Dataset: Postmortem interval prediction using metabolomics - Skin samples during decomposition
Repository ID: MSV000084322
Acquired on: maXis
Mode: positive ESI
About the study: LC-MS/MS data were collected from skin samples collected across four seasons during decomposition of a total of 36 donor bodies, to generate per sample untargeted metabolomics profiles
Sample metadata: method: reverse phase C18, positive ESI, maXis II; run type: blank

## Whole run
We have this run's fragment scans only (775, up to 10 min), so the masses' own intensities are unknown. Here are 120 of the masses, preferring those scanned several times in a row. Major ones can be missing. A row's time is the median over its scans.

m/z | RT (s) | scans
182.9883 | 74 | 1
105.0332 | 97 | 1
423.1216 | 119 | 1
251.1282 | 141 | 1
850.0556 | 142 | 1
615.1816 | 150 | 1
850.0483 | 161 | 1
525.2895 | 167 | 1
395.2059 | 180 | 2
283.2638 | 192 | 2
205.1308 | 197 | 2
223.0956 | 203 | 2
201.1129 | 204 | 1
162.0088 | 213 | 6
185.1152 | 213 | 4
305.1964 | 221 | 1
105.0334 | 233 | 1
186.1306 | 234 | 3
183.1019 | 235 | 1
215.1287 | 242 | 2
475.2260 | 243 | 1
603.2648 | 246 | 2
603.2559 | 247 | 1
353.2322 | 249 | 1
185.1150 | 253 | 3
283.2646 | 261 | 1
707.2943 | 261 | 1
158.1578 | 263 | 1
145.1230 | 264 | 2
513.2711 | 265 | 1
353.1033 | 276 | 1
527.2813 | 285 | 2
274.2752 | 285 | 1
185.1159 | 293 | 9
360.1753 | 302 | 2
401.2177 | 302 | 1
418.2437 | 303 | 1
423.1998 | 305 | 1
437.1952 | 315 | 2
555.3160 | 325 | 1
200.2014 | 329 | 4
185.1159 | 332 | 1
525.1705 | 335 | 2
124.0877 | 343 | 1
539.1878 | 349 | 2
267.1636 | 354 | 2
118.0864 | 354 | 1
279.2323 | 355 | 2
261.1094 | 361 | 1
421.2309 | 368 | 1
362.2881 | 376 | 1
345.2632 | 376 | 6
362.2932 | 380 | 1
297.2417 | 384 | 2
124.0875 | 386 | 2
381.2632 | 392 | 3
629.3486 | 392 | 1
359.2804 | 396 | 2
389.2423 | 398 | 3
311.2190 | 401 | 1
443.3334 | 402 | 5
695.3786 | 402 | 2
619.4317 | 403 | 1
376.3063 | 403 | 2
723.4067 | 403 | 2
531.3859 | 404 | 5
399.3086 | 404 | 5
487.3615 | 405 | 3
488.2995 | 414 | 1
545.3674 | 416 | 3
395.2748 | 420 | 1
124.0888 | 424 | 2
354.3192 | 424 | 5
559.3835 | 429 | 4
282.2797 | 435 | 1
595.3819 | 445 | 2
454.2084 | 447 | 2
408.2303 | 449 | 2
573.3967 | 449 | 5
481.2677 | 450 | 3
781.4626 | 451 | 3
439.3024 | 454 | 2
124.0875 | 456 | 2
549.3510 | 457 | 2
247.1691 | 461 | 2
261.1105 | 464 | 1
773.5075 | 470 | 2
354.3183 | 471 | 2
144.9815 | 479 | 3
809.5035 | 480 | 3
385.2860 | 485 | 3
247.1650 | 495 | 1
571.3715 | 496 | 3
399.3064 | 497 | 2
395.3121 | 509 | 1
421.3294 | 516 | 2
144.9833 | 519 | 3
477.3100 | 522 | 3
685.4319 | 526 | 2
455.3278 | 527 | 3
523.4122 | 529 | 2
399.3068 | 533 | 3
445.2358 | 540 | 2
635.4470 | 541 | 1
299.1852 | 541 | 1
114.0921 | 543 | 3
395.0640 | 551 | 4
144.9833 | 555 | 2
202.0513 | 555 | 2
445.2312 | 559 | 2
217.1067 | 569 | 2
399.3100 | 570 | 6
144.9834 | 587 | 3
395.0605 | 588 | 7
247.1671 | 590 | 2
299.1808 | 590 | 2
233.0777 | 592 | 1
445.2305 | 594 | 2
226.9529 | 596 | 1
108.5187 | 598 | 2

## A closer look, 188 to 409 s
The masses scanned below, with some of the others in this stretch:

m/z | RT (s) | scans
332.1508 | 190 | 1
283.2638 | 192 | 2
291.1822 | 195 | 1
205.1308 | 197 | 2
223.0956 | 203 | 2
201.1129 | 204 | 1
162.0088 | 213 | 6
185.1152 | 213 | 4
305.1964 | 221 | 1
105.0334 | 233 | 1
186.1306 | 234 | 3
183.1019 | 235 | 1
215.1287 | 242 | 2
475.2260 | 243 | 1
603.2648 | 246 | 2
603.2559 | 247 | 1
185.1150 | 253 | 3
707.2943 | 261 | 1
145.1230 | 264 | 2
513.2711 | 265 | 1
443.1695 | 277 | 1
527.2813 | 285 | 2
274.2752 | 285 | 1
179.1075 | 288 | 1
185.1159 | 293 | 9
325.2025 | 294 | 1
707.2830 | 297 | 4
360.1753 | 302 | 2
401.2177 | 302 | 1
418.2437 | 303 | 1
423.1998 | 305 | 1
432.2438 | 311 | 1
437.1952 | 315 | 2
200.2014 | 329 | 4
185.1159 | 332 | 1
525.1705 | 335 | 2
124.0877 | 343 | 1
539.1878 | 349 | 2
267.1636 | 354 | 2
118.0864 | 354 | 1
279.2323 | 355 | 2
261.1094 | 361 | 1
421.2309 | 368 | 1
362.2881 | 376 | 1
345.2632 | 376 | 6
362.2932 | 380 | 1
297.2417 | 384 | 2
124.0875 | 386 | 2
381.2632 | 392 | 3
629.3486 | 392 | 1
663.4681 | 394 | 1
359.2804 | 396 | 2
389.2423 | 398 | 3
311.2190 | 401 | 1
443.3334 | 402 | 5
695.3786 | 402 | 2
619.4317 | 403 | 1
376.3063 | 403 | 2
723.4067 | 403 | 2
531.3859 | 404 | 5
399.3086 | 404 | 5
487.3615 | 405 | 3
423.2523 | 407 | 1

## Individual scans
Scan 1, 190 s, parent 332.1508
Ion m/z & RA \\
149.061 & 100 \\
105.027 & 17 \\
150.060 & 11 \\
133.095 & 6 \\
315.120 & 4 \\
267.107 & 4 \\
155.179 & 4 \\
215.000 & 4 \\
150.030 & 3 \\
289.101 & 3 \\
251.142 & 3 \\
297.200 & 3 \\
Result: Best structure, with high confidence: Diethylene glycol dibenzoate, O=C(OCCOCCOC(=O)c1ccccc1)c1ccccc1 (C18H18O5, [M+NH4]+). Class: Benzene and substituted derivatives.
Fragment ions:
  149.061 C9H9O2+ (*CCOC(=O)c1ccccc1)
  315.120 C18H19O5+ loss of NH3
Possible structures for C18H18O5 [M+NH4]+ (probability):
  Diethylene glycol dibenzoate, O=C(OCCOCCOC(=O)c1ccccc1)c1ccccc1, p=0.93
  something else, p=0.07

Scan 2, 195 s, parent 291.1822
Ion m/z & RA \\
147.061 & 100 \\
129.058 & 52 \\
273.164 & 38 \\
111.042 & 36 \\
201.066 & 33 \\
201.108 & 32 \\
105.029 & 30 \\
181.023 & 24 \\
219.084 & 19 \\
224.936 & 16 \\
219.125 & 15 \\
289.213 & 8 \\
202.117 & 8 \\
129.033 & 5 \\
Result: Best ion formula, uncertain: C14H27O6+. This scan alone may not settle the call. Much of the strong signal is not assigned to this ion.

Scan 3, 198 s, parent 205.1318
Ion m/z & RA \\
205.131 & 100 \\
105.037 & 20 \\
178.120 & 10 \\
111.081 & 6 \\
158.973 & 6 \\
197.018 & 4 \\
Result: Ion formula C10H18N2NaO+; adduct and structure open. Another ion of the same compound would help confirm this.

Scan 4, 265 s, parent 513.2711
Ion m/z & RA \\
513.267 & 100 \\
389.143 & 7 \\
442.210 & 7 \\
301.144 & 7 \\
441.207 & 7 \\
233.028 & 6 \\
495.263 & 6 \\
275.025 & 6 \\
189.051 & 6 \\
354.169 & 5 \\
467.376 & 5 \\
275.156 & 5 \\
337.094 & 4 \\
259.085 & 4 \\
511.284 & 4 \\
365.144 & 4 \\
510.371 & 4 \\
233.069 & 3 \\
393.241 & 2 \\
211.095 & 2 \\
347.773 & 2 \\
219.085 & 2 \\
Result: Formula C33H34F2N2O ([M+H]+), rings plus double bonds: 17. No structure assigned.
Fragment ions:
  189.051 C12H7F2+
  211.095 C12H13F2O+
  233.069 C15H9N2O+
  259.085 C17H11N2O+
  389.143 C24H19F2N2O+
  393.241 C27H31F2+
  441.207 C30H27F2O+ loss of C3H8N2
  495.263 C33H33F2N2+ loss of H2O
  513.267 C33H35F2N2O+ (precursor)

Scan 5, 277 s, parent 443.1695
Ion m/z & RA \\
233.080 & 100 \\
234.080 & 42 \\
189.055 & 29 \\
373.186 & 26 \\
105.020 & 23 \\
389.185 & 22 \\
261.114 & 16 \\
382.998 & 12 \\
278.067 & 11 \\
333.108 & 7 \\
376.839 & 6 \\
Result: Best ion formula, uncertain: C22H28NaO8+. This scan alone may not settle the call.
Fragment ions:
  189.055 C11H9O3+
  261.114 C15H17O4+

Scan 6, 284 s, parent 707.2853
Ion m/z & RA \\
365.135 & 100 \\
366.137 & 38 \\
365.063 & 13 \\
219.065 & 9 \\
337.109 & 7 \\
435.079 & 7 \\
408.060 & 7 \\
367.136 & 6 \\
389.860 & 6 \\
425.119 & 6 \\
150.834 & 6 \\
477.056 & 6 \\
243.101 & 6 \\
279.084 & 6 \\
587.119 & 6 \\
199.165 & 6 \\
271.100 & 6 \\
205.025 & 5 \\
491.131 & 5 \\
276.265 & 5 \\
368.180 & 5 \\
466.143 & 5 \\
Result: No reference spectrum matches. Formula: undetermined.

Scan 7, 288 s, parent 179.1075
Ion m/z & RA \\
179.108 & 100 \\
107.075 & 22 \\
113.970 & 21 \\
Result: Best ion formula, uncertain: C11H15O2+. This scan alone may not settle the call.

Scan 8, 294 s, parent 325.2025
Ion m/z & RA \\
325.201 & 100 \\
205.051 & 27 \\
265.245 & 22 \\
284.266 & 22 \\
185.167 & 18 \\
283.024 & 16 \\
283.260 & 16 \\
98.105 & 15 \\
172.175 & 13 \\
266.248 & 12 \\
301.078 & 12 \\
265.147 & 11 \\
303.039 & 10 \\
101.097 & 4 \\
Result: Best ion formula, uncertain: C18H29O5+. This scan alone may not settle the call. Much of the strong signal is not assigned to this ion.

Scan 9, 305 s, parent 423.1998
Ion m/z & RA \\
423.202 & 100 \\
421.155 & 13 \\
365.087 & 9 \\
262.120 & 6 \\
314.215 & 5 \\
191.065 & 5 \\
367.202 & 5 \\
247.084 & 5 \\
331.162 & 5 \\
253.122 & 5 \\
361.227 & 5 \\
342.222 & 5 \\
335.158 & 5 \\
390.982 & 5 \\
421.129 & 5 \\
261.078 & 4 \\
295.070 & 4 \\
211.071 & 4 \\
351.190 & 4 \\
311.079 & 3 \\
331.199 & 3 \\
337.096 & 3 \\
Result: Best ion formula, uncertain: C20H32NaO8+. Another ion of the same compound would help confirm this.

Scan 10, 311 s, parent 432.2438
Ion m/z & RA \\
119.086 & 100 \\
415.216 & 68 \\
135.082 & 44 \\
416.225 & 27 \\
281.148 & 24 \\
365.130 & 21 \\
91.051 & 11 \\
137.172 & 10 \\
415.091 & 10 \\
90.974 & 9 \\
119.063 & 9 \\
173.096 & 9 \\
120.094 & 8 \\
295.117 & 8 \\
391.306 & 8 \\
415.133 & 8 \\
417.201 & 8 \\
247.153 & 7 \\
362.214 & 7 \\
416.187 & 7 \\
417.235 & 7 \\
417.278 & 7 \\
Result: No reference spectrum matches. Formula: undetermined. Mass differences fit NH3 to 415.216. Low-mass fragments fit 119.086 C9H11+.

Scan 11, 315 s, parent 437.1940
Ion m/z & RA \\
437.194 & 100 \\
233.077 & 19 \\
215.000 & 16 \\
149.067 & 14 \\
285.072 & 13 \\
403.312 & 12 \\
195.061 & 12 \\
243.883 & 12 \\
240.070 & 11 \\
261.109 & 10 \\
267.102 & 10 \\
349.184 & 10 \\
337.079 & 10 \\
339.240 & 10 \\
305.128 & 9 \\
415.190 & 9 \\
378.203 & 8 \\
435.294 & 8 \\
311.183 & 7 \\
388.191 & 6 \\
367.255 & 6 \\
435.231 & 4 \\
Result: Best ion formula, uncertain: C24H30NaO6+. Another ion of the same compound would help confirm this.

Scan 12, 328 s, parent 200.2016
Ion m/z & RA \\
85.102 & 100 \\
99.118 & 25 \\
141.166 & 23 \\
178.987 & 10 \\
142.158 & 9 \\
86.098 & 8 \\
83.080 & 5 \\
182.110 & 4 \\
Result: Ion formula C12H26NO+; adduct and structure open.
Fragment ions:
  85.102 C6H13+
  86.098 C5H12N+
  99.118 C7H15+
  142.158 C9H20N+ loss of C3H6O

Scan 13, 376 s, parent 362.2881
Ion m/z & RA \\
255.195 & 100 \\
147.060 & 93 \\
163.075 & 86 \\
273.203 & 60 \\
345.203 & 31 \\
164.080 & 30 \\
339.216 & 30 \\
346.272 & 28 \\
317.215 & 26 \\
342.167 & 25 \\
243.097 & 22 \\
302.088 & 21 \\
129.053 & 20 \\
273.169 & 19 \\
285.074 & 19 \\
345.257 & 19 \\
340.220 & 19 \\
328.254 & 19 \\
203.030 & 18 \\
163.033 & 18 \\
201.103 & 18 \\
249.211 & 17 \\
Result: Ion formula C19H40NO5+; adduct and structure open. This scan alone may not settle the call. Much of the strong signal is not assigned to this ion.

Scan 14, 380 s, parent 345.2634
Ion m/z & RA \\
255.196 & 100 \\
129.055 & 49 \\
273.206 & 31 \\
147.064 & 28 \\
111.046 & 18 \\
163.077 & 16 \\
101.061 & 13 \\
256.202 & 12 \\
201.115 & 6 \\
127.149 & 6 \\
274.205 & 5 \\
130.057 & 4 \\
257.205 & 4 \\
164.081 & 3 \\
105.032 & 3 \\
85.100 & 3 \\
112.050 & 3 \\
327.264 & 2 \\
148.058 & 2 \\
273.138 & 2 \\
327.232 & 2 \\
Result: [M+H]+ of C19H36O5; a weak lead is 1-O-decyl 6-O-(2-methoxyethyl) hexanedioate, CCCCCCCCCCOC(=O)CCCCC(=O)OCCOC or something close to it. Class: Fatty Acyls.
Fragment ions:
  101.061 C5H9O2+
  127.149 C9H19+
  129.055 C6H9O3+
  147.064 C6H11O4+
  163.077 C10H11O2+
  255.196 C15H27O3+ loss of C4H10O2
  273.206 C15H29O4+ loss of C4H8O

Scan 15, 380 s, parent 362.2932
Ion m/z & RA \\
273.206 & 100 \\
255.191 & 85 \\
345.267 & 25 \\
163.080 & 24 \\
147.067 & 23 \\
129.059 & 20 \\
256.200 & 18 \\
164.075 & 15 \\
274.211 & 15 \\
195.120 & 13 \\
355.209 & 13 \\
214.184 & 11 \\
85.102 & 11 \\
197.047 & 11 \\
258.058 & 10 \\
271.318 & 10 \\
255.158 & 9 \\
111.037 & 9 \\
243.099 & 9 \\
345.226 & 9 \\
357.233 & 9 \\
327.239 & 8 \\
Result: Best ion formula, uncertain: C19H40NO5+. This scan alone may not settle the call.

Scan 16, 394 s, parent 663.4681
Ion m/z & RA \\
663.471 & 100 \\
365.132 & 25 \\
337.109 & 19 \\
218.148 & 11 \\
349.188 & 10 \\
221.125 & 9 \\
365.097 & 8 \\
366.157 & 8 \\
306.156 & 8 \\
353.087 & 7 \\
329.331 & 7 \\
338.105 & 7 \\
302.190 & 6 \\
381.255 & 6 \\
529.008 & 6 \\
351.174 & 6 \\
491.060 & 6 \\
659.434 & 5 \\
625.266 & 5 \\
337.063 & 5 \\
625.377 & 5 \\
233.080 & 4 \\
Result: Best ion formula, uncertain: C33H68NaO11+. Another ion of the same compound would help confirm this.

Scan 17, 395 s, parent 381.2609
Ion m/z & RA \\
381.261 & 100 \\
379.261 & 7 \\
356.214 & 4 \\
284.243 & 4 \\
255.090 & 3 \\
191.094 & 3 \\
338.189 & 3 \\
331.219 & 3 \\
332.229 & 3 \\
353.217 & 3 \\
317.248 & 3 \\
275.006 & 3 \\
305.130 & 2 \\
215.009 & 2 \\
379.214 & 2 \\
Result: Ion formula C20H38NaO5+; adduct and structure open. Another ion of the same compound would help confirm this.

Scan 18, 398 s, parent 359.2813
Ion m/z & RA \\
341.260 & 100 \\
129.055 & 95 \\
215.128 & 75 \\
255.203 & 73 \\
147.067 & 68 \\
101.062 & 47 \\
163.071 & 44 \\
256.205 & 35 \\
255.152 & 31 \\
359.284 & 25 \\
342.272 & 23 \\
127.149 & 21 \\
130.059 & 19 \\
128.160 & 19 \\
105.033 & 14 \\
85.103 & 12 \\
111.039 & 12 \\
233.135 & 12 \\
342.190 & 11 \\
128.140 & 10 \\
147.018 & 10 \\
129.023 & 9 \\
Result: Ion formula C20H39O5+; adduct and structure open. This scan alone may not settle the call. Much of the strong signal is not assigned to this ion.

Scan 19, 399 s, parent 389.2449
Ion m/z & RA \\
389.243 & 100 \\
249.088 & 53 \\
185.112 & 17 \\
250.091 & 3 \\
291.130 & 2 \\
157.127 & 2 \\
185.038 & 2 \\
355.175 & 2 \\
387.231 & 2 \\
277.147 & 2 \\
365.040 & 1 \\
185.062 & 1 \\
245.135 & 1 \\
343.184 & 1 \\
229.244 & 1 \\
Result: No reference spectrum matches. Candidate ion formulas, none certain: C19H37N2O4S+ 0.13.

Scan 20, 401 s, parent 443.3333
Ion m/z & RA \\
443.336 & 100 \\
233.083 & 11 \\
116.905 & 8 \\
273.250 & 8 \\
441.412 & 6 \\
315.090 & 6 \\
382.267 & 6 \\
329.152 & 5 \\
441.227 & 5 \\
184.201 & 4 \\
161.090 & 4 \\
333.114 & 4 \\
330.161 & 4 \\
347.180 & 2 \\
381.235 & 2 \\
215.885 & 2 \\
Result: Best ion formula, uncertain: C23H48NaO6+. Another ion of the same compound would help confirm this.

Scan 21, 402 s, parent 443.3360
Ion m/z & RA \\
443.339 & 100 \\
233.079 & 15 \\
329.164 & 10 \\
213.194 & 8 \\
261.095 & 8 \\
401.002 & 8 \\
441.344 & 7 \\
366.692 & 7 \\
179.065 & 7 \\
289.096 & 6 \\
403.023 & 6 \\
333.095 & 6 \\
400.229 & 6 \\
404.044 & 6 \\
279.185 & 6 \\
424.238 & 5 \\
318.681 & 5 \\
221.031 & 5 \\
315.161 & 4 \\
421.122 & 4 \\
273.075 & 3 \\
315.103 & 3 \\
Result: Best ion formula, uncertain: C23H48NaO6+. Another ion of the same compound would help confirm this.

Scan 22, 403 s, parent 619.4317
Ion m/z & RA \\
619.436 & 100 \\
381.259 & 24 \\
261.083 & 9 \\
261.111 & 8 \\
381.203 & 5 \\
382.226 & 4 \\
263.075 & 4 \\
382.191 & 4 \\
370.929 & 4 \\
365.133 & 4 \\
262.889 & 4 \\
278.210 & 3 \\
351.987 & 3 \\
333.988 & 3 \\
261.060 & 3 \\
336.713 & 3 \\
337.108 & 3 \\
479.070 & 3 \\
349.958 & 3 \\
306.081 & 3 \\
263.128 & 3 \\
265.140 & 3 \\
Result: Best ion formula, uncertain: C31H64NaO10+. Another ion of the same compound would help confirm this.

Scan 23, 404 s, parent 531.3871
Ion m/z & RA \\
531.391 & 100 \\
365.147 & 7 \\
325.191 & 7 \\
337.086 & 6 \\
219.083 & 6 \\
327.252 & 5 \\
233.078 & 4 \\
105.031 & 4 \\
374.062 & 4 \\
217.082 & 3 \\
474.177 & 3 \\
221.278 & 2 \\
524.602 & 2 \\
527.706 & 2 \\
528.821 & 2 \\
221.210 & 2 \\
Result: Best ion formula, uncertain: C27H56NaO8+. Another ion of the same compound would help confirm this.

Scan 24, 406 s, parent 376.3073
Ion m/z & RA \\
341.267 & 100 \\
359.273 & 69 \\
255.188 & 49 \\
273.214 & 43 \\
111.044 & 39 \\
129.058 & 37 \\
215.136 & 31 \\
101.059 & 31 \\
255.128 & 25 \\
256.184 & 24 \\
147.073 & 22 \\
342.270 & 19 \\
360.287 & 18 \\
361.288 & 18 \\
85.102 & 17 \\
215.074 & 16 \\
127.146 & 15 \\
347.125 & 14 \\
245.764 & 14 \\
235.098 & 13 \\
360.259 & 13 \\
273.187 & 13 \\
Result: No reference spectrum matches. Formula: undetermined. Low-mass fragments fit 127.146 C9H19+, 85.102 C6H13+.

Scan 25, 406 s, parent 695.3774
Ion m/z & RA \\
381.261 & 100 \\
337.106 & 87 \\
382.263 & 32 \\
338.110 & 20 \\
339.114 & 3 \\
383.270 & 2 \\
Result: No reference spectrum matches. Candidate ion formulas, none certain: C40H55O10+ 0.27.

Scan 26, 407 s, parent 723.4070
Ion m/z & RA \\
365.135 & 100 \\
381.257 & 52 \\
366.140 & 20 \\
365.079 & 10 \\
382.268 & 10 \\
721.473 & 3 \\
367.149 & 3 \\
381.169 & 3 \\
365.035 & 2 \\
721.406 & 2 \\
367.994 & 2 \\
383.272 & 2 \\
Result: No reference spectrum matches. Candidate ion formulas, none certain: C42H59O10+ 0.23.

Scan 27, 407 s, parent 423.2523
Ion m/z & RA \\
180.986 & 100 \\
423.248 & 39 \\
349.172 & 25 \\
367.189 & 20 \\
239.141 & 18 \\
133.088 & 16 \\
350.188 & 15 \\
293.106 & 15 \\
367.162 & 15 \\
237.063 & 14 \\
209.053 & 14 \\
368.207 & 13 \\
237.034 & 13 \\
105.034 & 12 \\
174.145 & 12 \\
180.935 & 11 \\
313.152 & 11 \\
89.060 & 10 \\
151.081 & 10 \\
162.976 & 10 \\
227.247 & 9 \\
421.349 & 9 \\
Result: Best ion formula, uncertain: C20H40O7P+. This scan alone may not settle the call. Much of the strong signal is not assigned to this ion.

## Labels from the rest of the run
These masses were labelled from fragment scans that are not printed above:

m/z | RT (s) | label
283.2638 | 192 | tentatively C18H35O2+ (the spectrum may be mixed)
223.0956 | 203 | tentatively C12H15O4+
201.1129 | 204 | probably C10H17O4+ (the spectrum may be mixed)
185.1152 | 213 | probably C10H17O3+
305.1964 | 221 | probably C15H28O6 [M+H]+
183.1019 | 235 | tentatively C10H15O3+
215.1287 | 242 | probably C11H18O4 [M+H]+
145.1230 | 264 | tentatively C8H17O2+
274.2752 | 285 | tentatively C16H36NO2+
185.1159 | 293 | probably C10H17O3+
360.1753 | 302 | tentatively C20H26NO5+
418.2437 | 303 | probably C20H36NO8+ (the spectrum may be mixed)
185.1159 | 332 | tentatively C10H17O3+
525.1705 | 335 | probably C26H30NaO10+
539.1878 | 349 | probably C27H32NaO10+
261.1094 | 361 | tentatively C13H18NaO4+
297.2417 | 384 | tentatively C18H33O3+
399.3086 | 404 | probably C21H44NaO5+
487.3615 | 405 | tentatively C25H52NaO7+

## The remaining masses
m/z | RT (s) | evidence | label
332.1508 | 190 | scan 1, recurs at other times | Diethylene glycol dibenzoate, C18H18O5 [M+NH4]+, usually a lab contaminant (perhaps background, or a peak's tail)
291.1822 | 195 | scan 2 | tentatively C14H27O6+ (the spectrum may be mixed)
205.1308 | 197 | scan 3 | probably C10H18N2NaO+
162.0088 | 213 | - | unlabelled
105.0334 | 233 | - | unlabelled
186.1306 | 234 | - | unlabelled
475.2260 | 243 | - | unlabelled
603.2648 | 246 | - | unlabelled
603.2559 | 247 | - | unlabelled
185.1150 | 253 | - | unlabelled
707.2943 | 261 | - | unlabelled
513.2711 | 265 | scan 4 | probably C33H34F2N2O [M+H]+
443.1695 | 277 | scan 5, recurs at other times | tentatively C22H28NaO8+ (perhaps background, or a peak's tail)
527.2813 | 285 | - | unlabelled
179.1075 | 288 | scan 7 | tentatively C11H15O2+
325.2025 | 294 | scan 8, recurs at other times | tentatively C18H29O5+ (the spectrum may be mixed) (perhaps background, or a peak's tail)
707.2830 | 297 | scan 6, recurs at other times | unlabelled (perhaps background, or a peak's tail)
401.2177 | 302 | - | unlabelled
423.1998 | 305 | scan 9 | tentatively C20H32NaO8+
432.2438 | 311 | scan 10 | unlabelled
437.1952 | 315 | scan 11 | tentatively C24H30NaO6+
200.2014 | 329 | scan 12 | C12H26NO+
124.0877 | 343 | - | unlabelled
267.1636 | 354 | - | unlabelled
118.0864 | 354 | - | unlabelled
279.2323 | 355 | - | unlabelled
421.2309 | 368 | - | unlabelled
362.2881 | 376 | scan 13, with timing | probably [M+NH4]+ of the molecule that gives 345.2632 (tentatively 1-O-decyl 6-O-(2-methoxyethyl) hexanedioate or an isomer), usually a lab contaminant
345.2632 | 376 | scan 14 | tentatively 1-O-decyl 6-O-(2-methoxyethyl) hexanedioate or an isomer, C19H36O5 [M+H]+, usually a lab contaminant
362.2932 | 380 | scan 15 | tentatively C19H40NO5+
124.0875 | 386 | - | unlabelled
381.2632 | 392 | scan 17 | probably C20H38NaO5+
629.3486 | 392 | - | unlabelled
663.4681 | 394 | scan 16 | tentatively C33H68NaO11+
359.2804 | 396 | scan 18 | probably C20H39O5+ (the spectrum may be mixed)
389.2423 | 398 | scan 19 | unlabelled
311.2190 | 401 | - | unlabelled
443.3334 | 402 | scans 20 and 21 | tentatively C23H48NaO6+
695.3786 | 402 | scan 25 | unlabelled
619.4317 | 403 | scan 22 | tentatively C31H64NaO10+
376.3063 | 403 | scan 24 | unlabelled
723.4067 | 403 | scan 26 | unlabelled
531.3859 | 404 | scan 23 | tentatively C27H56NaO8+
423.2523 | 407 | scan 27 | tentatively C20H40O7P+ (the spectrum may be mixed)

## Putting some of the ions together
- At 376 s, 2 masses probably come from one molecule, tentatively 1-O-decyl 6-O-(2-methoxyethyl) hexanedioate or an isomer (C19H36O5), usually a lab contaminant: 345.2632 [M+H]+ and 362.2881 [M+NH4]+.